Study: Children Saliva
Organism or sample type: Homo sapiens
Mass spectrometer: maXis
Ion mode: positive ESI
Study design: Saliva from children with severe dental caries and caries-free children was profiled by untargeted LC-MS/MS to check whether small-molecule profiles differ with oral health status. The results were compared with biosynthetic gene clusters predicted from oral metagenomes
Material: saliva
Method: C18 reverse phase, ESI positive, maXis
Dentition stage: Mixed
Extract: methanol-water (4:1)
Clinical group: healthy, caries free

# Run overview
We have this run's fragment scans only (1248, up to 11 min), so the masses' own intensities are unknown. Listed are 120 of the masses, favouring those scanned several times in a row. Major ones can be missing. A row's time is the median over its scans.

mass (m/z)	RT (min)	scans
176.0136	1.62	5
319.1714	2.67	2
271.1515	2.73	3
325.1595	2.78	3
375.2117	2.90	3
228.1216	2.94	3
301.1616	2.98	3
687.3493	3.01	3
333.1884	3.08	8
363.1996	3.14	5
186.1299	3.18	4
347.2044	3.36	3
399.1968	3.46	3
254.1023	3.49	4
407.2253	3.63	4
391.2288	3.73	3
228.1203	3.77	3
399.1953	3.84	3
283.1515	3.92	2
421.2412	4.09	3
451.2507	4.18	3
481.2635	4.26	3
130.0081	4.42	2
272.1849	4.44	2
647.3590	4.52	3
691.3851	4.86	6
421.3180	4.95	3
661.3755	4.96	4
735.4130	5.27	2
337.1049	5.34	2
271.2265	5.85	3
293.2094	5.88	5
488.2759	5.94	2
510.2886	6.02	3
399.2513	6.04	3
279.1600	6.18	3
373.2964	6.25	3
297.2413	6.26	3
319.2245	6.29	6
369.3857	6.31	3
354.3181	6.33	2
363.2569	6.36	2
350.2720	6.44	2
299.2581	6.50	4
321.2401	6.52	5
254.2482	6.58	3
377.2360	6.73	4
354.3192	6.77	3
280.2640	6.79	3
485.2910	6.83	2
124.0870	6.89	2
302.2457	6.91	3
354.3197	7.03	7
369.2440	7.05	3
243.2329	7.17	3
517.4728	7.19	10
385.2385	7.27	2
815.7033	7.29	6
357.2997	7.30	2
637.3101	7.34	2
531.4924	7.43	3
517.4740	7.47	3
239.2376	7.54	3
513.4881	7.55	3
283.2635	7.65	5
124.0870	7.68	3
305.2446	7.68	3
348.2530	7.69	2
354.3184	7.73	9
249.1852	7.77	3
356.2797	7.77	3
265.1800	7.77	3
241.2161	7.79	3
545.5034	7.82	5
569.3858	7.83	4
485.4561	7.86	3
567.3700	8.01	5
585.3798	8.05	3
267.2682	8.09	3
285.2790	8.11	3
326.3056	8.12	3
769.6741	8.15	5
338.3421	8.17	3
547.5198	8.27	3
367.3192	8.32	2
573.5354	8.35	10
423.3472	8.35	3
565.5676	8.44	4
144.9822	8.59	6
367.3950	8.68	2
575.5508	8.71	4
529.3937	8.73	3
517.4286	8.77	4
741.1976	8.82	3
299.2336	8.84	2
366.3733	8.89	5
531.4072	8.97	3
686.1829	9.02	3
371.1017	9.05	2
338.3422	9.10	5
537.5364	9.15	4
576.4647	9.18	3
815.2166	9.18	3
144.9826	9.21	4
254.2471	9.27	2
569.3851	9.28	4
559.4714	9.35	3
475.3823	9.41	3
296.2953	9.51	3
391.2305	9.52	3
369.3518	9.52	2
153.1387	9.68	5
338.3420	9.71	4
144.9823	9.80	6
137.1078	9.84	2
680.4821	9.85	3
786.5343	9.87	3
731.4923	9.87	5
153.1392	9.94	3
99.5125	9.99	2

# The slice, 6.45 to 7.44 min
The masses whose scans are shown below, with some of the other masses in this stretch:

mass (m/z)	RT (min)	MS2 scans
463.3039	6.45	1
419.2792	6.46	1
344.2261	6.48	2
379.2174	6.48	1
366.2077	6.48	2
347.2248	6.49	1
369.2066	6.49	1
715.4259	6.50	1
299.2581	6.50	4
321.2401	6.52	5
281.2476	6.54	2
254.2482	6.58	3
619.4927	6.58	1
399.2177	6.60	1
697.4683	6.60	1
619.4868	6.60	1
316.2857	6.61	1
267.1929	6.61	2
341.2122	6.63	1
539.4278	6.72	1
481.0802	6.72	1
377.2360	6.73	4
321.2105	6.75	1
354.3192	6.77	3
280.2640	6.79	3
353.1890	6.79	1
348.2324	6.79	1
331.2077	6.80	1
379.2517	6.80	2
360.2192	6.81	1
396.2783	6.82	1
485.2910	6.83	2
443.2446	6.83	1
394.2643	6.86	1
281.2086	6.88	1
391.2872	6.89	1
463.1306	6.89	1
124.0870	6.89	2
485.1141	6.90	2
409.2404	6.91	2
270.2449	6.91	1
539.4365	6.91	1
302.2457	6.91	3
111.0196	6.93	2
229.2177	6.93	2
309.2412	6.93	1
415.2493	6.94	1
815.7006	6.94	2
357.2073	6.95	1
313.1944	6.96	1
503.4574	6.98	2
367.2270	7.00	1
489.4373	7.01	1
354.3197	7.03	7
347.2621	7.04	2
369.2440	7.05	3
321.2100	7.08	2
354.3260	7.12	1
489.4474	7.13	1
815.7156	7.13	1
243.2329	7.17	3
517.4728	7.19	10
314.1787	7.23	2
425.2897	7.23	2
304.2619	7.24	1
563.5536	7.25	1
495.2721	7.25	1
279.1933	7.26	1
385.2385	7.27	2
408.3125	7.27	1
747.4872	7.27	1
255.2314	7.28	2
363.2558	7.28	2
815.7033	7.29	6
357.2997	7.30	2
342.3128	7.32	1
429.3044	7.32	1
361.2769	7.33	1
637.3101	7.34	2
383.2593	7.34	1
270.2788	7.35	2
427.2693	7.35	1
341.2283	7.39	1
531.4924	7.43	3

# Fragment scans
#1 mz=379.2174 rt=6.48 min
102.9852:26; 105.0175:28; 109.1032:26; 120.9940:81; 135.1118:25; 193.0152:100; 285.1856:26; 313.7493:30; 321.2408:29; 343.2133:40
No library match. No confident formula. Small ions: 135.1118 C5H15N2O2+, 105.0175 C3H5O4+.

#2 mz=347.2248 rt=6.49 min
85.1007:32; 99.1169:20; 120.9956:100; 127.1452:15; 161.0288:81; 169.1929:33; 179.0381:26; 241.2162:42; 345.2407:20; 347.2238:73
Tentative composition C18H35O4S+. This scan alone may not settle the call.
Annotated peaks:
- 347.2238: C18H35O4S+ precursor
- 241.2162: C15H29O2+ (C3H6O2S lost)
- 179.0381: C6H11O4S+ (C12H24 lost)
- 120.9956: C3H5O3S+
- 99.1169: C7H15+
- 85.1007: C6H13+
Chance of each structure for C18H34O4S [M+H]+:
- CCC(CC)COC(=O)CCSCCC(=O)OCC(CC)CC: 8%
- 3-[3-(10-methylundecoxy)-3-oxopropyl]sulfanylpropanoic acid, CC(C)CCCCCCCCCOC(=O)CCSCCC(=O)O: 8%
- hexyl 3-(3-hexoxy-3-oxopropyl)sulfanylpropanoate, CCCCCCOC(=O)CCSCCC(=O)OCCCCCC: 7%
- 3-(3-dodecoxy-3-oxopropyl)sulfanylpropanoic acid, CCCCCCCCCCCCOC(=O)CCSCCC(=O)O: 3%
- none of these: 74%

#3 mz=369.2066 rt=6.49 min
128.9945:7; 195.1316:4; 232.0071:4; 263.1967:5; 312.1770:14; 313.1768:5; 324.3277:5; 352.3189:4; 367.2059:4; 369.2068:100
Tentative composition C18H34NaO4S+. This ion alone may not settle the call.

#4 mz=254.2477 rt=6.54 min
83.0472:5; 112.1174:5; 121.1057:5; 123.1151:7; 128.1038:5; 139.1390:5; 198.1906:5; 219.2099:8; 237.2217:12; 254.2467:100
The ion is C16H32NO+.

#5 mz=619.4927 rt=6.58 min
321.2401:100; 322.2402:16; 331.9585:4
Tentative composition C38H67O6+.
Annotated peaks:
- 321.2401: C20H33O3+

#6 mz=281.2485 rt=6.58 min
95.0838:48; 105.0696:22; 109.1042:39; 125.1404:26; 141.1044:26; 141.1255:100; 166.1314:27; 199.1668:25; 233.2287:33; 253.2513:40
Tentative composition C18H33O2+. Much of the strong signal is not assigned to this ion.

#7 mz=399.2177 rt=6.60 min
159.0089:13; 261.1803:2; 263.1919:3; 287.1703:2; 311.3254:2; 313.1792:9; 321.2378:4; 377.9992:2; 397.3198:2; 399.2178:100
Tentative composition C24H31O5+.

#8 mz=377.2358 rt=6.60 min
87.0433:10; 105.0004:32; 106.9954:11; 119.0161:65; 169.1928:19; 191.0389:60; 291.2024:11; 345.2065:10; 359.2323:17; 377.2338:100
Tentative composition C19H37O5S+. This scan alone may not settle the call.

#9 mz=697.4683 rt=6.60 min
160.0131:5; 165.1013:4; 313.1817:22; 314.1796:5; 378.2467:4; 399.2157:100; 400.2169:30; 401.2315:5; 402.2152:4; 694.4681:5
Tentative composition C42H65O8+. This scan alone may not settle the call.
Annotated peaks:
- 401.2315: C24H33O5+
- 399.2157: C24H31O5+
- 313.1817: C20H25O3+

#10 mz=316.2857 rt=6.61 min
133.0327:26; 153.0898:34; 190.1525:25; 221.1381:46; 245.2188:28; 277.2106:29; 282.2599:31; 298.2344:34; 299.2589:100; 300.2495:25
The ion is C18H38NO3+. Much of the strong signal is not assigned to this ion.

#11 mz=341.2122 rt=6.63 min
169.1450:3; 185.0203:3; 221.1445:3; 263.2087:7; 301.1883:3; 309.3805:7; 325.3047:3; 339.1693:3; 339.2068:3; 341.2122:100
Tentative composition C22H29O3+. This scan alone may not settle the call.

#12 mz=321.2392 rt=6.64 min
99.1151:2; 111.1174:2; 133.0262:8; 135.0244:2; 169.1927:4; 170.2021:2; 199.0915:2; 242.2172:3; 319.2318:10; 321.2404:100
The ion is C18H34NaO3+. This ion alone may not settle the call.

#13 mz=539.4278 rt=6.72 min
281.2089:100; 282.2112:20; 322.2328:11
Likely formula C15H30O3 ([2M+Na]+, ion C30H60NaO6+). This ion alone may not settle the call.
Annotated peaks:
- 281.2089: C15H30NaO3+

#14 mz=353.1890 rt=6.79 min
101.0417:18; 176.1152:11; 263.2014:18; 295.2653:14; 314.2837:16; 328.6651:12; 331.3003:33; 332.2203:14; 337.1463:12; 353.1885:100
Tentative composition C21H25N2O3+. This scan alone may not settle the call.

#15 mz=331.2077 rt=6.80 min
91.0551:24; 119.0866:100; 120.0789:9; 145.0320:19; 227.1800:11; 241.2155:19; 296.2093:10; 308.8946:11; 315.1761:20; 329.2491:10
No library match. No confident formula. Small ions: 119.0866 C9H11+, 91.0551 C7H7+.

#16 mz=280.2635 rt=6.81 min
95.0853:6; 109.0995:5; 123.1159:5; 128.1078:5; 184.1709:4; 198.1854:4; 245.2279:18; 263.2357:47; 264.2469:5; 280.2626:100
Tentatively the lipid FA 18:2 amide (C18H33NO, [M+H]+).
Annotated peaks:
- 280.2626: C18H34NO+ precursor
- 263.2357: C18H31O+ (NH3 lost)
- 245.2279: C18H29+ (H2O + NH3 lost)
- 198.1854: C12H24NO+ (C6H10 lost)
- 128.1078: C7H14NO+ (C11H20 lost)
- 123.1159: C9H15+ (C9H19NO lost)
- 95.0853: C7H11+ (C11H23NO lost)

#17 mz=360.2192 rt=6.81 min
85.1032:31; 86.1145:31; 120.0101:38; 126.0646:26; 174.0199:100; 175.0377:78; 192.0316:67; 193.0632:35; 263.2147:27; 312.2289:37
Tentative composition C16H35NNaO4S+. This ion alone may not settle the call.

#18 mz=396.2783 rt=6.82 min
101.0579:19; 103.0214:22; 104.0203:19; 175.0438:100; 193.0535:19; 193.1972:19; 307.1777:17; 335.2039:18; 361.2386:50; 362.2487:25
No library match. Formula candidates: C19H42NO5S+, score 0.08. Precursor loses H2O + NH3 to 361.2386, C8H13NO5 to 193.1972.

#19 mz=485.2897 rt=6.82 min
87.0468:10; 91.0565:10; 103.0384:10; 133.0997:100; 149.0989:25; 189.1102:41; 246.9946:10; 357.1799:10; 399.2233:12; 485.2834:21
Tentative composition C29H41O6+. This scan alone may not settle the call.

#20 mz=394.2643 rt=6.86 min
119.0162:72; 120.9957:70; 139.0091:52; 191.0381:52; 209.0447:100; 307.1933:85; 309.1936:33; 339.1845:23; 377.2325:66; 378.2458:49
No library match. Formula candidates: C19H40NO5S+, score 0.22.

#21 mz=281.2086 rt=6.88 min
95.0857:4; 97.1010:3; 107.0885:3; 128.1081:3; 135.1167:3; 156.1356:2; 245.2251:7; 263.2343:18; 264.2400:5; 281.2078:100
Tentative composition C15H30NaO3+. This ion alone may not settle the call.

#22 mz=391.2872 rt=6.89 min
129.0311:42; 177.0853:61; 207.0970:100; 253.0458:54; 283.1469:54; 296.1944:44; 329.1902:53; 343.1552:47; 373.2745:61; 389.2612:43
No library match. No confident formula. Precursor loses H2O to 373.2745.

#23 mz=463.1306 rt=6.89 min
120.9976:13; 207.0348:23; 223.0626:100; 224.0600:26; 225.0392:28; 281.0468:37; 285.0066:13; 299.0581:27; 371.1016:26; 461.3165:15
Reads as siloxane background ion.

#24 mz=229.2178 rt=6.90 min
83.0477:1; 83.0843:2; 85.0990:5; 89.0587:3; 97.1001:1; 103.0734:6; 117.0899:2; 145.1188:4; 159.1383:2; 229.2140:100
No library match. No confident formula. Small ions: 159.1383 C9H19O2+.

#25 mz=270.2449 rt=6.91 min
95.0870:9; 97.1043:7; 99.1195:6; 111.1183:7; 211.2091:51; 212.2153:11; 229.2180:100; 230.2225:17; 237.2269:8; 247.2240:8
The ion is C16H32NO2+. This scan alone may not settle the call.

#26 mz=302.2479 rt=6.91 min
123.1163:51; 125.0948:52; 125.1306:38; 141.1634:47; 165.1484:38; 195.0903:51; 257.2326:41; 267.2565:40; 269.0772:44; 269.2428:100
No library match. No confident formula. Small ions: 141.1634 C10H21+, 123.1163 C9H15+.

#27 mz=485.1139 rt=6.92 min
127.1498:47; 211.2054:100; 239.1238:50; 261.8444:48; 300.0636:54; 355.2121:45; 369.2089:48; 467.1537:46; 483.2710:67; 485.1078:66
Tentative composition C23H21F3N2NaO3S+. This ion alone may not settle the call.

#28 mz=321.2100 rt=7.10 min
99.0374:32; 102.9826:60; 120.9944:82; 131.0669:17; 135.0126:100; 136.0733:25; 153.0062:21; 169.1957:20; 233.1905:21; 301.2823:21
The ion is C16H33O4S+. This scan alone may not settle the call. Much of the strong signal is not assigned to this ion.

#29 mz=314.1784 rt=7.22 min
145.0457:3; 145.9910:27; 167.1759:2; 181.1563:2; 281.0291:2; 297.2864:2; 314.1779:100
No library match. Formula candidates: C16H28NO3S+, score 0.19.

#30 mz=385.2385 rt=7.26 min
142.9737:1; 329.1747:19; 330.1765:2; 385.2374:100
Tentative composition C24H33O4+. This scan alone may not settle the call.
Annotated peaks:
- 385.2374: C24H33O4+ precursor
- 329.1747: C20H25O4+ (C4H8 lost)

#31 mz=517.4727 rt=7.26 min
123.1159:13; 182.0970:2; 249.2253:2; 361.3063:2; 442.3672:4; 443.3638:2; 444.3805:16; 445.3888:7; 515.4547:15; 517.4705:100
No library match. Formula candidates: C33H61N2O2+, score 0.55. Top candidate: [M+H]+ of C33H60N2O2. If C33H61N2O2+: fragment formulas: 444.3805 C29H50NO2+, 182.0970 C13H12N+, 123.1159 C9H15+.

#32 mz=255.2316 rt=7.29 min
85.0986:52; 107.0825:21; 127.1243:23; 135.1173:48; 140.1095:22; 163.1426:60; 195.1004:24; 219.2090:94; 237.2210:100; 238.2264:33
Likely formula C16H30O2 ([M+H]+, ion C16H31O2+).

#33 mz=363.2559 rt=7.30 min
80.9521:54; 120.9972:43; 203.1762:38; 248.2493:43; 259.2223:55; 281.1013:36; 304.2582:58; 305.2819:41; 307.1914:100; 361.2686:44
Tentative composition C19H39O4S+. This scan alone may not settle the call. Much of the strong signal is not assigned to this ion.

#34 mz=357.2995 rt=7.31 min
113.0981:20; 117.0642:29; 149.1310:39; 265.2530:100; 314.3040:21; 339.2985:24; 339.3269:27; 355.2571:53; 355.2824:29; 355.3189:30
The ion is C21H41O4+. Much of the strong signal is not assigned to this ion.

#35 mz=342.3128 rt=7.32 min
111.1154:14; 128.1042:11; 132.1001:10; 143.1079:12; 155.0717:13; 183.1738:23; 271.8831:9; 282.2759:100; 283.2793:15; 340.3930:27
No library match. No confident formula.

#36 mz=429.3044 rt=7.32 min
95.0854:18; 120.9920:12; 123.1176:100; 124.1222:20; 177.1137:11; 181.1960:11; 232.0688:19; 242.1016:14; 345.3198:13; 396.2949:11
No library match. No confident formula. Small ions: 123.1176 C9H15+, 95.0854 C7H11+.

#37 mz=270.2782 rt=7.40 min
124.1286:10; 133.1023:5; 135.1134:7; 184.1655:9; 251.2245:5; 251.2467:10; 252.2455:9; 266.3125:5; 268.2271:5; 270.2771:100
Tentative composition C17H36NO+. This scan alone may not settle the call.

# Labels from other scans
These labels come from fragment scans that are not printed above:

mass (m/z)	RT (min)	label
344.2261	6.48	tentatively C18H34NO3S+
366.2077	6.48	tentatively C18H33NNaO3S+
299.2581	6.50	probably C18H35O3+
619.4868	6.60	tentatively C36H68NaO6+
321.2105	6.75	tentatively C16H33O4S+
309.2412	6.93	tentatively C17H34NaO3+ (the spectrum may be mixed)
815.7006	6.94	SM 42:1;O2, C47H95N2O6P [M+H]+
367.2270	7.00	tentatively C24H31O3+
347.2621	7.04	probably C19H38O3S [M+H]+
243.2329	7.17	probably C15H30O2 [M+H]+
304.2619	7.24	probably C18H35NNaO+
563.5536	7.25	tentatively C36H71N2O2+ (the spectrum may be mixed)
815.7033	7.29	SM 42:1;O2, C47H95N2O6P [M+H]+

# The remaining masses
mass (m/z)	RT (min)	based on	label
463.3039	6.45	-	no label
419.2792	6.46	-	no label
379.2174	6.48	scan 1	no label
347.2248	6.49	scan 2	tentatively C18H35O4S+
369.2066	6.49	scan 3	tentatively C18H34NaO4S+
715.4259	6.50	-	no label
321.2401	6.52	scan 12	probably C18H34NaO3+
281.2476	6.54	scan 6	tentatively C18H33O2+ (the spectrum may be mixed)
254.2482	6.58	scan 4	probably C16H32NO+
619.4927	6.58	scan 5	tentatively C38H67O6+
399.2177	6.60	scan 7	tentatively C24H31O5+
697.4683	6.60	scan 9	tentatively C42H65O8+
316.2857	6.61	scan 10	probably C18H38NO3+ (the spectrum may be mixed)
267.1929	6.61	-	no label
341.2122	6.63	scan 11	tentatively C22H29O3+
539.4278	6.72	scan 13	probably C15H30O3 [2M+Na]+
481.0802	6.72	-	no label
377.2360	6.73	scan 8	tentatively C19H37O5S+
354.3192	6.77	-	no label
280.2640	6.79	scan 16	tentatively FA 18:2 amide, C18H33NO [M+H]+
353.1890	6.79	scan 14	tentatively C21H25N2O3+
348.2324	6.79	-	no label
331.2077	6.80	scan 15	no label
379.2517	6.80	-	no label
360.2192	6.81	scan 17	tentatively C16H35NNaO4S+
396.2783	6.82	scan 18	no label
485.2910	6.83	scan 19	tentatively C29H41O6+
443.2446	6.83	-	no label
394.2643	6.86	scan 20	no label
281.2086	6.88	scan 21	tentatively C15H30NaO3+
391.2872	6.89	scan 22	no label
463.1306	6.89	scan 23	probably a siloxane background ion
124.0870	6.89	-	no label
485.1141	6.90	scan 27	tentatively C23H21F3N2NaO3S+
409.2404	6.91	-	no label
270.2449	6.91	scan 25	probably C16H32NO2+
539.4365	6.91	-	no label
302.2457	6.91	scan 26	no label
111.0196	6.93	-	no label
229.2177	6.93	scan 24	no label
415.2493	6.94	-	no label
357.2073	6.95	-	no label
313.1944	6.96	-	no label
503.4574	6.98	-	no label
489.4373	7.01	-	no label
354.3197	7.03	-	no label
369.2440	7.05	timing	probably [M+Na]+ of the molecule that gives 347.2621 (C19H38O3S)
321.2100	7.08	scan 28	probably C16H33O4S+ (the spectrum may be mixed)
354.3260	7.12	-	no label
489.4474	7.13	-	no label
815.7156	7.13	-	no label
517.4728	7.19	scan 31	no label
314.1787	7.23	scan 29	no label
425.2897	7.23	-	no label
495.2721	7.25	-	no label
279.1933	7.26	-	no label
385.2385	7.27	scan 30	tentatively C24H33O4+
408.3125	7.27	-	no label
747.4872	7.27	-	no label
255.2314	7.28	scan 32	probably C16H30O2 [M+H]+
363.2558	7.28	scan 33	tentatively C19H39O4S+ (the spectrum may be mixed)
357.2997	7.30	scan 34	probably C21H41O4+ (the spectrum may be mixed)
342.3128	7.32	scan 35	no label
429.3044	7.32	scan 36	no label
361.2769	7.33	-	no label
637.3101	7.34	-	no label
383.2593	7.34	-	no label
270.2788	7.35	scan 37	tentatively C17H36NO+
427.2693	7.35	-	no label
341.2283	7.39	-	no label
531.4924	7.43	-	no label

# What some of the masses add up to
- At 7.04 min, 2 masses probably come from one molecule, C19H38O3S: 347.2621 [M+H]+ and 369.2440 [M+Na]+.